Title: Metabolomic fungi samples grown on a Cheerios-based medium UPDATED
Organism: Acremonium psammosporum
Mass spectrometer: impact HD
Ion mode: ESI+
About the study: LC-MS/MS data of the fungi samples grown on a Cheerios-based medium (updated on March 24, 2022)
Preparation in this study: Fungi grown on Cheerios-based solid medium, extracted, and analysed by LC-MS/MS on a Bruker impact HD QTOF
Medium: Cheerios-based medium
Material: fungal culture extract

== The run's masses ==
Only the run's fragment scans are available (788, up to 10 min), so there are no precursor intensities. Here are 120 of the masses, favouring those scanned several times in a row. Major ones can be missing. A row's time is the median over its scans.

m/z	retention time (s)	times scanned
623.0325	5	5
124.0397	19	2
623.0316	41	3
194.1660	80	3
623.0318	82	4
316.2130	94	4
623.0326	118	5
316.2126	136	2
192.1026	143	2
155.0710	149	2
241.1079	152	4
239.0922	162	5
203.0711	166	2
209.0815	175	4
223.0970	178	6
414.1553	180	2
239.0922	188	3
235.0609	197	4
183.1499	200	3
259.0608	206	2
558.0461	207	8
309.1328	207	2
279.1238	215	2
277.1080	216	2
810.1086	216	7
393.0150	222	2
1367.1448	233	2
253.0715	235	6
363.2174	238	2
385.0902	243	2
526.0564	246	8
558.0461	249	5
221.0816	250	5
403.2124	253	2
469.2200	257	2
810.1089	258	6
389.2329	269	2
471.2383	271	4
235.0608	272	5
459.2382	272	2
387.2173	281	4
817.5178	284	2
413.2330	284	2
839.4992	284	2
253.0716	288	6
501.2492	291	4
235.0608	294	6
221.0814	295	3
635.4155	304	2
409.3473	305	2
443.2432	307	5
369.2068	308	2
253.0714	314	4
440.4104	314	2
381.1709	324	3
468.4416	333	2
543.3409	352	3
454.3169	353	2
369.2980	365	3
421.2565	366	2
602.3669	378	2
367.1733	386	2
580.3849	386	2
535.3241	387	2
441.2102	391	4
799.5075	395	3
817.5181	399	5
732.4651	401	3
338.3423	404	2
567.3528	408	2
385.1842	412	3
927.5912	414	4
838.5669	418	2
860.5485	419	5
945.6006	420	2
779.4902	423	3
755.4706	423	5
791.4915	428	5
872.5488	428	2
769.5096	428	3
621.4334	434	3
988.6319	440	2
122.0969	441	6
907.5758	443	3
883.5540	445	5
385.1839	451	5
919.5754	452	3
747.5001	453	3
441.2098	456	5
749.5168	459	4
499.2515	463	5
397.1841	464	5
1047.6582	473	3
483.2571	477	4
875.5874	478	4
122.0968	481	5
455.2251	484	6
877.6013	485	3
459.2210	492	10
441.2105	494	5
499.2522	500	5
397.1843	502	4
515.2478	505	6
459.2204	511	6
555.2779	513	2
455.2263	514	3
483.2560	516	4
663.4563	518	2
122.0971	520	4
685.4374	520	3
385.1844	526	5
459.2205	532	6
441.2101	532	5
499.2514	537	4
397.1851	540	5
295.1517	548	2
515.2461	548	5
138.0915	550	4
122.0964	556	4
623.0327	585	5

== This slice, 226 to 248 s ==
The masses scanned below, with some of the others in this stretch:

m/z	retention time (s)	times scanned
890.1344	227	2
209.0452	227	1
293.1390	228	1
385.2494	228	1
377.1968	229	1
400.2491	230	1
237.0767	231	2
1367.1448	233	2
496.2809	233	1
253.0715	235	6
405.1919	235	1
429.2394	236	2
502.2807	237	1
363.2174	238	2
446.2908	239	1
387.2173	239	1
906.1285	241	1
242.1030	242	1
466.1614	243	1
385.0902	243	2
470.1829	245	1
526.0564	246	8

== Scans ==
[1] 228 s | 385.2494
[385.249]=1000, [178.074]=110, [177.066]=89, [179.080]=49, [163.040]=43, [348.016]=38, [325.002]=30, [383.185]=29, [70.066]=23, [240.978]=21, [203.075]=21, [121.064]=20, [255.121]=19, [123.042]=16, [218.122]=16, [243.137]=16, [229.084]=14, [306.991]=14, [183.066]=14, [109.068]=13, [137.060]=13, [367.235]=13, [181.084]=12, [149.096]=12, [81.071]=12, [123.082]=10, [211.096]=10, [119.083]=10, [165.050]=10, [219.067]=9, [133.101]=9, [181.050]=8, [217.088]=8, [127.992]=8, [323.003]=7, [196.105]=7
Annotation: [M+H]+ of C23H32N2O3; a weak lead is CC1CCC2C(C)(C)C(O)CCC2(C)C12Cc1c(O)cc3c(c1O2)C(N)=NC3 or something close to it.

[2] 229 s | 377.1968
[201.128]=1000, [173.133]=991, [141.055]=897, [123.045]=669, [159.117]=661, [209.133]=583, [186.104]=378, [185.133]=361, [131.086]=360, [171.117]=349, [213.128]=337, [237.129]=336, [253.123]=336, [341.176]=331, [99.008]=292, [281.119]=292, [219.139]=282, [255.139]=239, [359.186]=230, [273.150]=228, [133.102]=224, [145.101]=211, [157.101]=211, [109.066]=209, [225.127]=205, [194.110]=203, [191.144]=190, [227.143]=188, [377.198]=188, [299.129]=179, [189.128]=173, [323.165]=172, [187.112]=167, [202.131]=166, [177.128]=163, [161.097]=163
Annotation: C21H28O6, seen as [M+H]+. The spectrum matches 8-hydroxy-2,7,7,11,15-pentamethyl-5,12,16-trioxapentacyclo[9.8.0.0,.0,.0,]nonadec-13(18)-ene-3,17-dione, C1CC2(C)OC3=C(CC2C2(C)C(=O)C4OC4C(C)(C)C12O)C(=O)OC(C)C3 (MSI level 2).
Fragment ions:
- 99.008 C4H3O3+
- 109.066 C7H9O+
- 131.086 C10H11+
- 133.102 C10H13+
- 141.055 C7H9O3+
- 157.101 C12H13+
- 159.117 C12H15+
- 161.097 C11H13O+
- 171.117 C13H15+
- 173.133 C13H17+
- 177.128 C12H17O+
- 185.133 C14H17+ (loss of C7H12O6)
- 186.104 C13H14O+•
- 189.128 C13H17O+ (loss of C8H12O5)
- 191.144 C13H19O+ (loss of C8H10O5)
- 201.128 C14H17O+ (loss of C7H12O5)
- 209.133 C16H17+ (loss of C5H12O6)
- 213.128 C15H17O+ (loss of C6H12O5)
- 219.139 C14H19O2+ (loss of C7H10O4)
- 225.127 C16H17O+ (loss of C5H12O5)
- 227.143 C16H19O+ (loss of C5H10O5)
- 255.139 C17H19O2+ (loss of C4H10O4)
- 273.150 C17H21O3+ (loss of C4H8O3)
- 281.119 C18H17O3+
- 299.129 C18H19O4+
- 323.165 C21H23O3+ (loss of 3 H2O)
- 341.176 C21H25O4+ (loss of 2 H2O)
- 359.186 C21H27O5+ (loss of H2O)
- 377.198 precursor

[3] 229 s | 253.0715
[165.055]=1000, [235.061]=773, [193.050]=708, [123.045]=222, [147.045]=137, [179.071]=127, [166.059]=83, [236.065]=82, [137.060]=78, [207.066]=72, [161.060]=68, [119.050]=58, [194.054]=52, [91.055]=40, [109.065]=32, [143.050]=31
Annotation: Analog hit: Asperochrin F | CC1OC(=O)c2c(ccc(O)c2O)C1O | [M+H]+ | delta +42.0106 | +C2H2O. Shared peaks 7, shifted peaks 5. Likely C12H12O6, observed as [M+H]+. The link is tentative.
Fragment ions:
- 91.055 C7H7+ (loss of C5H6O6)
- 109.065 C7H9O+ (loss of C5H4O5)
- 119.050 C8H7O+ (loss of C4H6O5)
- 137.060 C8H9O2+ (loss of C4H4O4)
- 147.045 C9H7O2+ (loss of C3H6O4)
- 161.060 C10H9O2+ (loss of C2H4O4)
- 165.055 C9H9O3+ (loss of C3H4O3)
- 179.071 C10H11O3+ (loss of C2H2O3)
- 193.050 C10H9O4+ (loss of C2H4O2)
- 207.066 C11H11O4+ (loss of CH2O2)
- 235.061 C12H11O5+ (loss of H2O)

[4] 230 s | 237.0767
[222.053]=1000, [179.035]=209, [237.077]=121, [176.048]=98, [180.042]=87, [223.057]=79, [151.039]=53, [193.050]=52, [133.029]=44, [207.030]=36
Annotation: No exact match. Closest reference: reticulol, COc1c(O)cc2cc(C)oc(=O)c2c1O ([M+H]+ 223.0601), shifted by +14.0157 (+CH2). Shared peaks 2, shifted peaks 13. Likely C12H12O5, observed as [M+H]+. Reads as one more CH2 (methylated form or homolog).
Fragment ions:
- 133.029 C8H5O2+ (loss of C4H8O3)
- 151.039 C8H7O3+ (loss of C4H6O2)
- 179.035 C9H7O4+ (loss of C3H6O)
- 193.050 C10H9O4+ (loss of C2H4O)
- 207.030 C10H7O5+ (loss of C2H6)
- 222.053 C11H10O5+•
- 237.077 precursor

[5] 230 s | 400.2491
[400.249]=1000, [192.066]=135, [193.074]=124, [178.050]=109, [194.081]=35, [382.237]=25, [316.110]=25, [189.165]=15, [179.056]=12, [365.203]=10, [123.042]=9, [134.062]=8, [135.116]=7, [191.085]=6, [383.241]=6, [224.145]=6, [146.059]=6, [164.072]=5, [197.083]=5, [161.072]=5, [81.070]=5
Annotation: C24H34NO4+; most likely C24H33NO4 as [M+H]+. No structure assigned. (p = 0.97).
Chance of each structure for C24H33NO4 [M+H]+:
- CC1NC(=O)c2cc(O)c3c(c21)OC12CCC(O)C(C)(C)C1CCC(C)C2(C)C3 (0.12)
- COc1cc2c(c3c1CC1(O3)C(C)CCC3C(C)(C)C(O)CCC31C)CNC2=O (in silico) (0.06)
- CC1CCC2C(C)(C)C(O)CCC23Oc2c(c(O)cc4c2CN(C)C4=O)CC13C (0.04)
- Stachybotrin E, CC1CCC2C(C)(C)C(O)CCC2(C)C12Cc1c(O)cc3c(c1O2)CN(C)C3=O (0.03)
- something else (0.75)
Fragment ions:
- 135.116 C10H15+
- 178.050 C9H8NO3+
- 189.165 C14H21+
- 192.066 C10H10NO3+
- 193.074 C10H11NO3+•
- 224.145 C16H18N+ (loss of C8H16O4)
- 382.237 C24H32NO3+ (loss of H2O)
- 400.249 precursor

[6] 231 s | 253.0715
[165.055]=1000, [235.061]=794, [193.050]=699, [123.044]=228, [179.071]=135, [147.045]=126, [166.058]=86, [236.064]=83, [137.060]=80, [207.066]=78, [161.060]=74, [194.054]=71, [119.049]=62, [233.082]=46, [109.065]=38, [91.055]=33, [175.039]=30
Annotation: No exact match. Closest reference: Asperochrin F, CC1OC(=O)c2c(ccc(O)c2O)C1O ([M+H]+ 211.0601), shifted by +42.0106 (+C2H2O). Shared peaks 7, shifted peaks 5. That gives C12H12O6 ([M+H]+). Treat the relationship as a lead only.
Fragment ions:
- 91.055 C7H7+ (loss of C5H6O6)
- 109.065 C7H9O+ (loss of C5H4O5)
- 119.049 C8H7O+ (loss of C4H6O5)
- 137.060 C8H9O2+ (loss of C4H4O4)
- 147.045 C9H7O2+ (loss of C3H6O4)
- 161.060 C10H9O2+ (loss of C2H4O4)
- 165.055 C9H9O3+ (loss of C3H4O3)
- 175.039 C10H7O3+ (loss of C2H6O3)
- 179.071 C10H11O3+ (loss of C2H2O3)
- 193.050 C10H9O4+ (loss of C2H4O2)
- 207.066 C11H11O4+ (loss of CH2O2)
- 235.061 C12H11O5+ (loss of H2O)

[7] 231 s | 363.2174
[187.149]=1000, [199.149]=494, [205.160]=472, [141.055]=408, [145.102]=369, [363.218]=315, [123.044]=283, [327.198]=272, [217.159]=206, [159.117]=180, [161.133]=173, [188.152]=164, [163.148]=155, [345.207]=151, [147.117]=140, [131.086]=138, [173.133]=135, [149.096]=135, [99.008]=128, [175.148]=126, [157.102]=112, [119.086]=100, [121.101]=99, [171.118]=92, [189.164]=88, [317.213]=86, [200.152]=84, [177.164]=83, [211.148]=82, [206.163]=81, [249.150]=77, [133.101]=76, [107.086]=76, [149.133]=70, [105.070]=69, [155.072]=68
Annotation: C21H31O5+; most likely C21H30O5 as [M+H]+. No structure assigned. (p = 0.99).
Chance of each structure for C21H30O5 [M+H]+:
- CC1CC(=O)C2=C(O1)OC1(C)CCC3(O)C(C)(C)CCC(=O)C3(C)C1C2 (0.30)
- Talarolutin A, CC1CC(=O)C2=C(O1)OC1(C)CCC3C(C)(C)C(O)CC(=O)C3(C)C1C2 (0.17)
- something else (0.53)
Fragment ions:
- 99.008 C4H3O3+
- 105.070 C8H9+
- 107.086 C8H11+
- 119.086 C9H11+
- 121.101 C9H13+
- 131.086 C10H11+
- 133.101 C10H13+
- 141.055 C7H9O3+
- 145.102 C11H13+
- 147.117 C11H15+
- 149.096 C10H13O+
- 149.133 C11H17+
- 155.072 C8H11O3+
- 157.102 C12H13+
- 159.117 C12H15+
- 161.133 C12H17+
- 163.148 C12H19+
- 171.118 C13H15+ (loss of C8H16O5)
- 173.133 C13H17+ (loss of C8H14O5)
- 175.148 C13H19+ (loss of C8H12O5)
- 177.164 C13H21+ (loss of C8H10O5)
- 187.149 C14H19+ (loss of C7H12O5)
- 189.164 C14H21+ (loss of C7H10O5)
- 199.149 C15H19+ (loss of C6H12O5)
- 205.160 C14H21O+ (loss of C7H10O4)
- 211.148 C16H19+ (loss of C5H12O5)
- 217.159 C15H21O+ (loss of C6H10O4)
- 249.150 C15H21O3+ (loss of C6H10O2)
- 317.213 C20H29O3+ (loss of CH2O2)
- 327.198 C21H27O3+ (loss of 2 H2O)
- 345.207 C21H29O4+ (loss of H2O)
- 363.218 precursor

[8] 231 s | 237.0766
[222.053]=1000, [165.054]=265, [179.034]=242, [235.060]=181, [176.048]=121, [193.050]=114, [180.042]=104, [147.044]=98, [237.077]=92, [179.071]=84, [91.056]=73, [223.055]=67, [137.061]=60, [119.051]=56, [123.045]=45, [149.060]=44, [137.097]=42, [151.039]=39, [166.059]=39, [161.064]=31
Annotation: C12H13O5+; most likely C12H12O5 as [M+H]+. No structure assigned. (p = 0.96).
Fragment ions:
- 119.051 C8H7O+ (loss of C4H6O4)
- 137.061 C8H9O2+ (loss of C4H4O3)
- 137.097 C9H13O+ (loss of C3O4)
- 147.044 C9H7O2+ (loss of C3H6O3)
- 149.060 C9H9O2+ (loss of C3H4O3)
- 179.034 C9H7O4+ (loss of C3H6O)
- 179.071 C10H11O3+ (loss of C2H2O2)
- 180.042 C9H8O4+•
- 193.050 C10H9O4+ (loss of C2H4O)
- 222.053 C11H10O5+•
- 237.077 precursor

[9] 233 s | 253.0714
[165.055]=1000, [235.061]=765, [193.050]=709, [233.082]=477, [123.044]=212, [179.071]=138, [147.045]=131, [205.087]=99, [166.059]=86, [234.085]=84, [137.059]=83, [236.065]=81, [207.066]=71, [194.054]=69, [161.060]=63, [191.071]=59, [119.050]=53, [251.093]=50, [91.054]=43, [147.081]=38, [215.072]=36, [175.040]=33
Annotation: C12H13O6+; most likely C12H12O6 as [M+H]+. No structure assigned. (p = 0.91).
Fragment ions:
- 91.054 C7H7+ (loss of C5H6O6)
- 119.050 C8H7O+ (loss of C4H6O5)
- 137.059 C8H9O2+ (loss of C4H4O4)
- 147.045 C9H7O2+ (loss of C3H6O4)
- 161.060 C10H9O2+ (loss of C2H4O4)
- 165.055 C9H9O3+ (loss of C3H4O3)
- 179.071 C10H11O3+ (loss of C2H2O3)
- 191.071 C11H11O3+ (loss of CH2O3)
- 193.050 C10H9O4+ (loss of C2H4O2)
- 207.066 C11H11O4+ (loss of CH2O2)
- 235.061 C12H11O5+ (loss of H2O)

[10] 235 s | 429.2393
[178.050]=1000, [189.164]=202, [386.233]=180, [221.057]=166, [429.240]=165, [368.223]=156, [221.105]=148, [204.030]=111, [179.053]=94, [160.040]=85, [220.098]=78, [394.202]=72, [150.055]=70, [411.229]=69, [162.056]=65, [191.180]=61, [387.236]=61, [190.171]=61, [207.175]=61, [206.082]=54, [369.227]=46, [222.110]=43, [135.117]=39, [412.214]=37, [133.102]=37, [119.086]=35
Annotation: C24H33N2O5+; most likely C24H32N2O5 as [M+H]+. No structure assigned. (p = 0.99).
Fragment ions:
- 150.055 C8H8NO2+
- 160.040 C9H6NO2+
- 162.056 C9H8NO2+
- 178.050 C9H8NO3+
- 189.164 C14H21+
- 191.180 C14H23+
- 204.030 C10H6NO4+
- 206.082 C11H12NO3+
- 207.175 C14H23O+
- 220.098 C12H14NO3+
- 221.057 C10H9N2O4+
- 221.105 C12H15NO3+•
- 368.223 C23H30NO3+ (loss of CH3NO2)
- 386.233 C23H32NO4+ (loss of HNCO)
- 394.202 C24H28NO4+ (loss of H2O + NH3)
- 411.229 C24H31N2O4+ (loss of H2O)
- 429.240 precursor

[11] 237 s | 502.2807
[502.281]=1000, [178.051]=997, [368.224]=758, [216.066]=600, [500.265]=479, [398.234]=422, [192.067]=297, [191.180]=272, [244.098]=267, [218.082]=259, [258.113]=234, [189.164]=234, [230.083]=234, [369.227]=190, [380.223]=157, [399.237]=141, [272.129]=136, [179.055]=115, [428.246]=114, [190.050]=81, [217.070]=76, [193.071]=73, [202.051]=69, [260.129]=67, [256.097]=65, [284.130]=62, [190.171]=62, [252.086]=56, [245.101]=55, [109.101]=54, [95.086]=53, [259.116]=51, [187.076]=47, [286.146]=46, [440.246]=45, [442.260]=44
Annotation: Ion formula probably C28H40NO7+. (p = 0.87).
Fragment ions:
- 95.086 C7H11+
- 109.101 C8H13+
- 178.051 C9H8NO3+
- 187.076 C12H11O2+
- 189.164 C14H21+
- 190.050 C10H8NO3+
- 191.180 C14H23+
- 192.067 C10H10NO3+
- 202.051 C11H8NO3+
- 216.066 C12H10NO3+
- 218.082 C12H12NO3+
- 230.083 C13H12NO3+
- 244.098 C14H14NO3+
- 256.097 C15H14NO3+
- 258.113 C15H16NO3+
- 260.129 C15H18NO3+
- 272.129 C16H18NO3+
- 368.224 C23H30NO3+ (loss of C5H10O4)
- 380.223 C24H30NO3+ (loss of C4H10O4)
- 398.234 C24H32NO4+ (loss of C4H8O3)
- 428.246 C25H34NO5+ (loss of C3H6O2)
- 440.246 C26H34NO5+ (loss of C2H6O2)
- 442.260 C26H36NO5+ (loss of C2H4O2)
- 502.281 precursor

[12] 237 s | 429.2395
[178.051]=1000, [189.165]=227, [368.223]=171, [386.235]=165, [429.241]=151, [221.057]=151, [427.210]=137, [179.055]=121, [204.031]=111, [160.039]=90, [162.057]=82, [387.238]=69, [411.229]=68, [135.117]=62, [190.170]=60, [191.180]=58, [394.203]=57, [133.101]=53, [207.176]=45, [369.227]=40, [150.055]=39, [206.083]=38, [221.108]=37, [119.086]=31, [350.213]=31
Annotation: C24H33N2O5+; most likely C24H32N2O5 as [M+H]+. No structure assigned. (p = 0.99).
Fragment ions:
- 133.101 C10H13+
- 135.117 C10H15+
- 160.039 C9H6NO2+
- 178.051 C9H8NO3+
- 189.165 C14H21+
- 191.180 C14H23+
- 221.057 C10H9N2O4+
- 368.223 C23H30NO3+ (loss of CH3NO2)
- 394.203 C24H28NO4+ (loss of H2O + NH3)
- 411.229 C24H31N2O4+ (loss of H2O)
- 429.241 precursor

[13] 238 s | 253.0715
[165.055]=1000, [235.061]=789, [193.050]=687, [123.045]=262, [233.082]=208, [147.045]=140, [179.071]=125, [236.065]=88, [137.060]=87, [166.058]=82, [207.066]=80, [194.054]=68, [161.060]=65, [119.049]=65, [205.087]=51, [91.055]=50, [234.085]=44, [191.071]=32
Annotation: C12H13O6+; most likely C12H12O6 as [M+H]+. No structure assigned. (p = 0.93).
Fragment ions:
- 91.055 C7H7+ (loss of C5H6O6)
- 119.049 C8H7O+ (loss of C4H6O5)
- 137.060 C8H9O2+ (loss of C4H4O4)
- 147.045 C9H7O2+ (loss of C3H6O4)
- 161.060 C10H9O2+ (loss of C2H4O4)
- 165.055 C9H9O3+ (loss of C3H4O3)
- 179.071 C10H11O3+ (loss of C2H2O3)
- 193.050 C10H9O4+ (loss of C2H4O2)
- 207.066 C11H11O4+ (loss of CH2O2)
- 235.061 C12H11O5+ (loss of H2O)

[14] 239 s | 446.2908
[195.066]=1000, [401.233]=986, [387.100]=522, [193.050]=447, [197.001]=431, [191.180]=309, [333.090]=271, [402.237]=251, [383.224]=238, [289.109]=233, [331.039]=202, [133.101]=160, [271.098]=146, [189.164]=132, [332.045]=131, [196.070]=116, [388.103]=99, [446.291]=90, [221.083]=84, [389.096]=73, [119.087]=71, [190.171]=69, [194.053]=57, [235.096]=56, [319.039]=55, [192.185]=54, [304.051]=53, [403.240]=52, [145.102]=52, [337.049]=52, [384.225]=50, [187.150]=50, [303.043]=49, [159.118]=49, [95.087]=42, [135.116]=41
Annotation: Losses from the precursor: C2H7N to 401.233. Small ions: 145.102 C11H13+, 133.101 C10H13+. No formula scored well. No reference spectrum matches.

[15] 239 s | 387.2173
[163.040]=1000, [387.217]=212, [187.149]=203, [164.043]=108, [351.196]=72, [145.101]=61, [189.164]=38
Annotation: Ion formula C23H31O5+; adduct and structure open. (p = 0.99). Class: Benzofurans.
Fragment ions:
- 145.101 C11H13+
- 163.040 C9H7O3+
- 187.149 C14H19+
- 351.196 C23H27O3+ (loss of 2 H2O)
- 387.217 precursor

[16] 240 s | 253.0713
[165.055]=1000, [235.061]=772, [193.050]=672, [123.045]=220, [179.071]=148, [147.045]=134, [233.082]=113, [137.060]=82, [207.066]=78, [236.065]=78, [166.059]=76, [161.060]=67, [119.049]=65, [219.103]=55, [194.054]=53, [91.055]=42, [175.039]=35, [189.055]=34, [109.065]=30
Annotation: C12H13O6+; most likely C12H12O6 as [M+H]+. No structure assigned. (p = 0.93).
Fragment ions:
- 91.055 C7H7+ (loss of C5H6O6)
- 119.049 C8H7O+ (loss of C4H6O5)
- 137.060 C8H9O2+ (loss of C4H4O4)
- 147.045 C9H7O2+ (loss of C3H6O4)
- 161.060 C10H9O2+ (loss of C2H4O4)
- 165.055 C9H9O3+ (loss of C3H4O3)
- 179.071 C10H11O3+ (loss of C2H2O3)
- 193.050 C10H9O4+ (loss of C2H4O2)
- 207.066 C11H11O4+ (loss of CH2O2)
- 235.061 C12H11O5+ (loss of H2O)

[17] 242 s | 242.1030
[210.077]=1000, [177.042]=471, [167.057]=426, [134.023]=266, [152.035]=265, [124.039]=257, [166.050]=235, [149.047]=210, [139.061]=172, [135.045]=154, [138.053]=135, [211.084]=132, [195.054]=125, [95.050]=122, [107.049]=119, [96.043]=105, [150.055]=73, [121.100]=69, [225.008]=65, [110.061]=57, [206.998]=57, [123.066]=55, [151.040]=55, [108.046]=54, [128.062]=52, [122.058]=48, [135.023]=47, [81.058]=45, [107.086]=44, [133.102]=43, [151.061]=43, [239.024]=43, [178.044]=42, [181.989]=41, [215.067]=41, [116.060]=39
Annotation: C11H16NO5+; most likely C11H15NO5 as [M+H]+. No structure assigned. (p = 0.97).
Fragment ions:
- 95.050 C6H7O+ (loss of C5H9NO4)
- 107.049 C7H7O+ (loss of C4H9NO4)
- 107.086 C8H11+ (loss of C3H5NO5)
- 108.046 C6H6NO+ (loss of C5H10O4)
- 110.061 C6H8NO+ (loss of C5H8O4)
- 123.066 C4H11O4+ (loss of C7H5NO)
- 124.039 C6H6NO2+ (loss of C5H10O3)
- 133.102 C10H13+ (loss of CH3NO5)
- 135.045 C8H7O2+ (loss of C3H9NO3)
- 139.061 C4H11O5+ (loss of C7H5N)
- 150.055 C8H8NO2+ (loss of C3H8O3)
- 151.040 C8H7O3+ (loss of C3H9NO2)
- 151.061 C5H11O5+ (loss of C6H5N)
- 152.035 C7H6NO3+ (loss of C4H10O2)
- 166.050 C8H8NO3+ (loss of C3H8O2)
- 167.057 C8H9NO3+•
- 177.042 C9H7NO3+•
- 195.054 C9H9NO4+•
- 210.077 C10H12NO4+ (loss of CH4O)
- 211.084 C10H13NO4+•

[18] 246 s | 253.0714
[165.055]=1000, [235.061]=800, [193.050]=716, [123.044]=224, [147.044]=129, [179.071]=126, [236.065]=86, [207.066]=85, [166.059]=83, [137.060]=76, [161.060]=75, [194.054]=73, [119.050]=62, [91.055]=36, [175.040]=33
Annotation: Level 3: related to the [M+H]+ ion of Asperochrin F, CC1OC(=O)c2c(ccc(O)c2O)C1O, with +C2H2O (+42.0106 Da). (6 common, 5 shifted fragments) That gives C12H12O6 ([M+H]+). Treat the relationship as a lead only.
Fragment ions:
- 91.055 C7H7+ (loss of C5H6O6)
- 119.050 C8H7O+ (loss of C4H6O5)
- 137.060 C8H9O2+ (loss of C4H4O4)
- 147.044 C9H7O2+ (loss of C3H6O4)
- 161.060 C10H9O2+ (loss of C2H4O4)
- 165.055 C9H9O3+ (loss of C3H4O3)
- 175.040 C10H7O3+ (loss of C2H6O3)
- 179.071 C10H11O3+ (loss of C2H2O3)
- 193.050 C10H9O4+ (loss of C2H4O2)
- 207.066 C11H11O4+ (loss of CH2O2)
- 235.061 C12H11O5+ (loss of H2O)

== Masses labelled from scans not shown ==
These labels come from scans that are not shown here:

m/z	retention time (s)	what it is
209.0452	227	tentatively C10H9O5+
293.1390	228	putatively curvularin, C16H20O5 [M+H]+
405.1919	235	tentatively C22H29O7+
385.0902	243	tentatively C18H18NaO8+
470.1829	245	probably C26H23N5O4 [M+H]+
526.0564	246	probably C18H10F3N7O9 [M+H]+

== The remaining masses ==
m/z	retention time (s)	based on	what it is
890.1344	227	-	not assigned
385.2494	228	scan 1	tentatively CC1CCC2C(C)(C)C(O)CCC2(C)C12Cc1c(O)cc3c(c1O2)C(N)=NC3 or an isomer, C23H32N2O3 [M+H]+
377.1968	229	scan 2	putatively 8-hydroxy-2,7,7,11,15-pentamethyl-5,12,16-trioxapentacyclo[9.8.0.0,.0,.0,]nonadec-13(18)-ene-3,17-dione, C21H28O6 [M+H]+
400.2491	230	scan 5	probably C24H33NO4 [M+H]+
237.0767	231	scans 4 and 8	probably C12H12O5 [M+H]+
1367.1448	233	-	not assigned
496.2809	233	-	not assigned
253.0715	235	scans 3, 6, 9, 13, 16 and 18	probably C12H12O6 [M+H]+
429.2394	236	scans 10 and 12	probably C24H32N2O5 [M+H]+
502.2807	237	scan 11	tentatively C28H40NO7+
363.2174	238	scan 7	probably C21H30O5 [M+H]+
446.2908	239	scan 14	not assigned
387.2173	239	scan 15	C23H31O5+
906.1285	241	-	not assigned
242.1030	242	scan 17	probably C11H15NO5 [M+H]+
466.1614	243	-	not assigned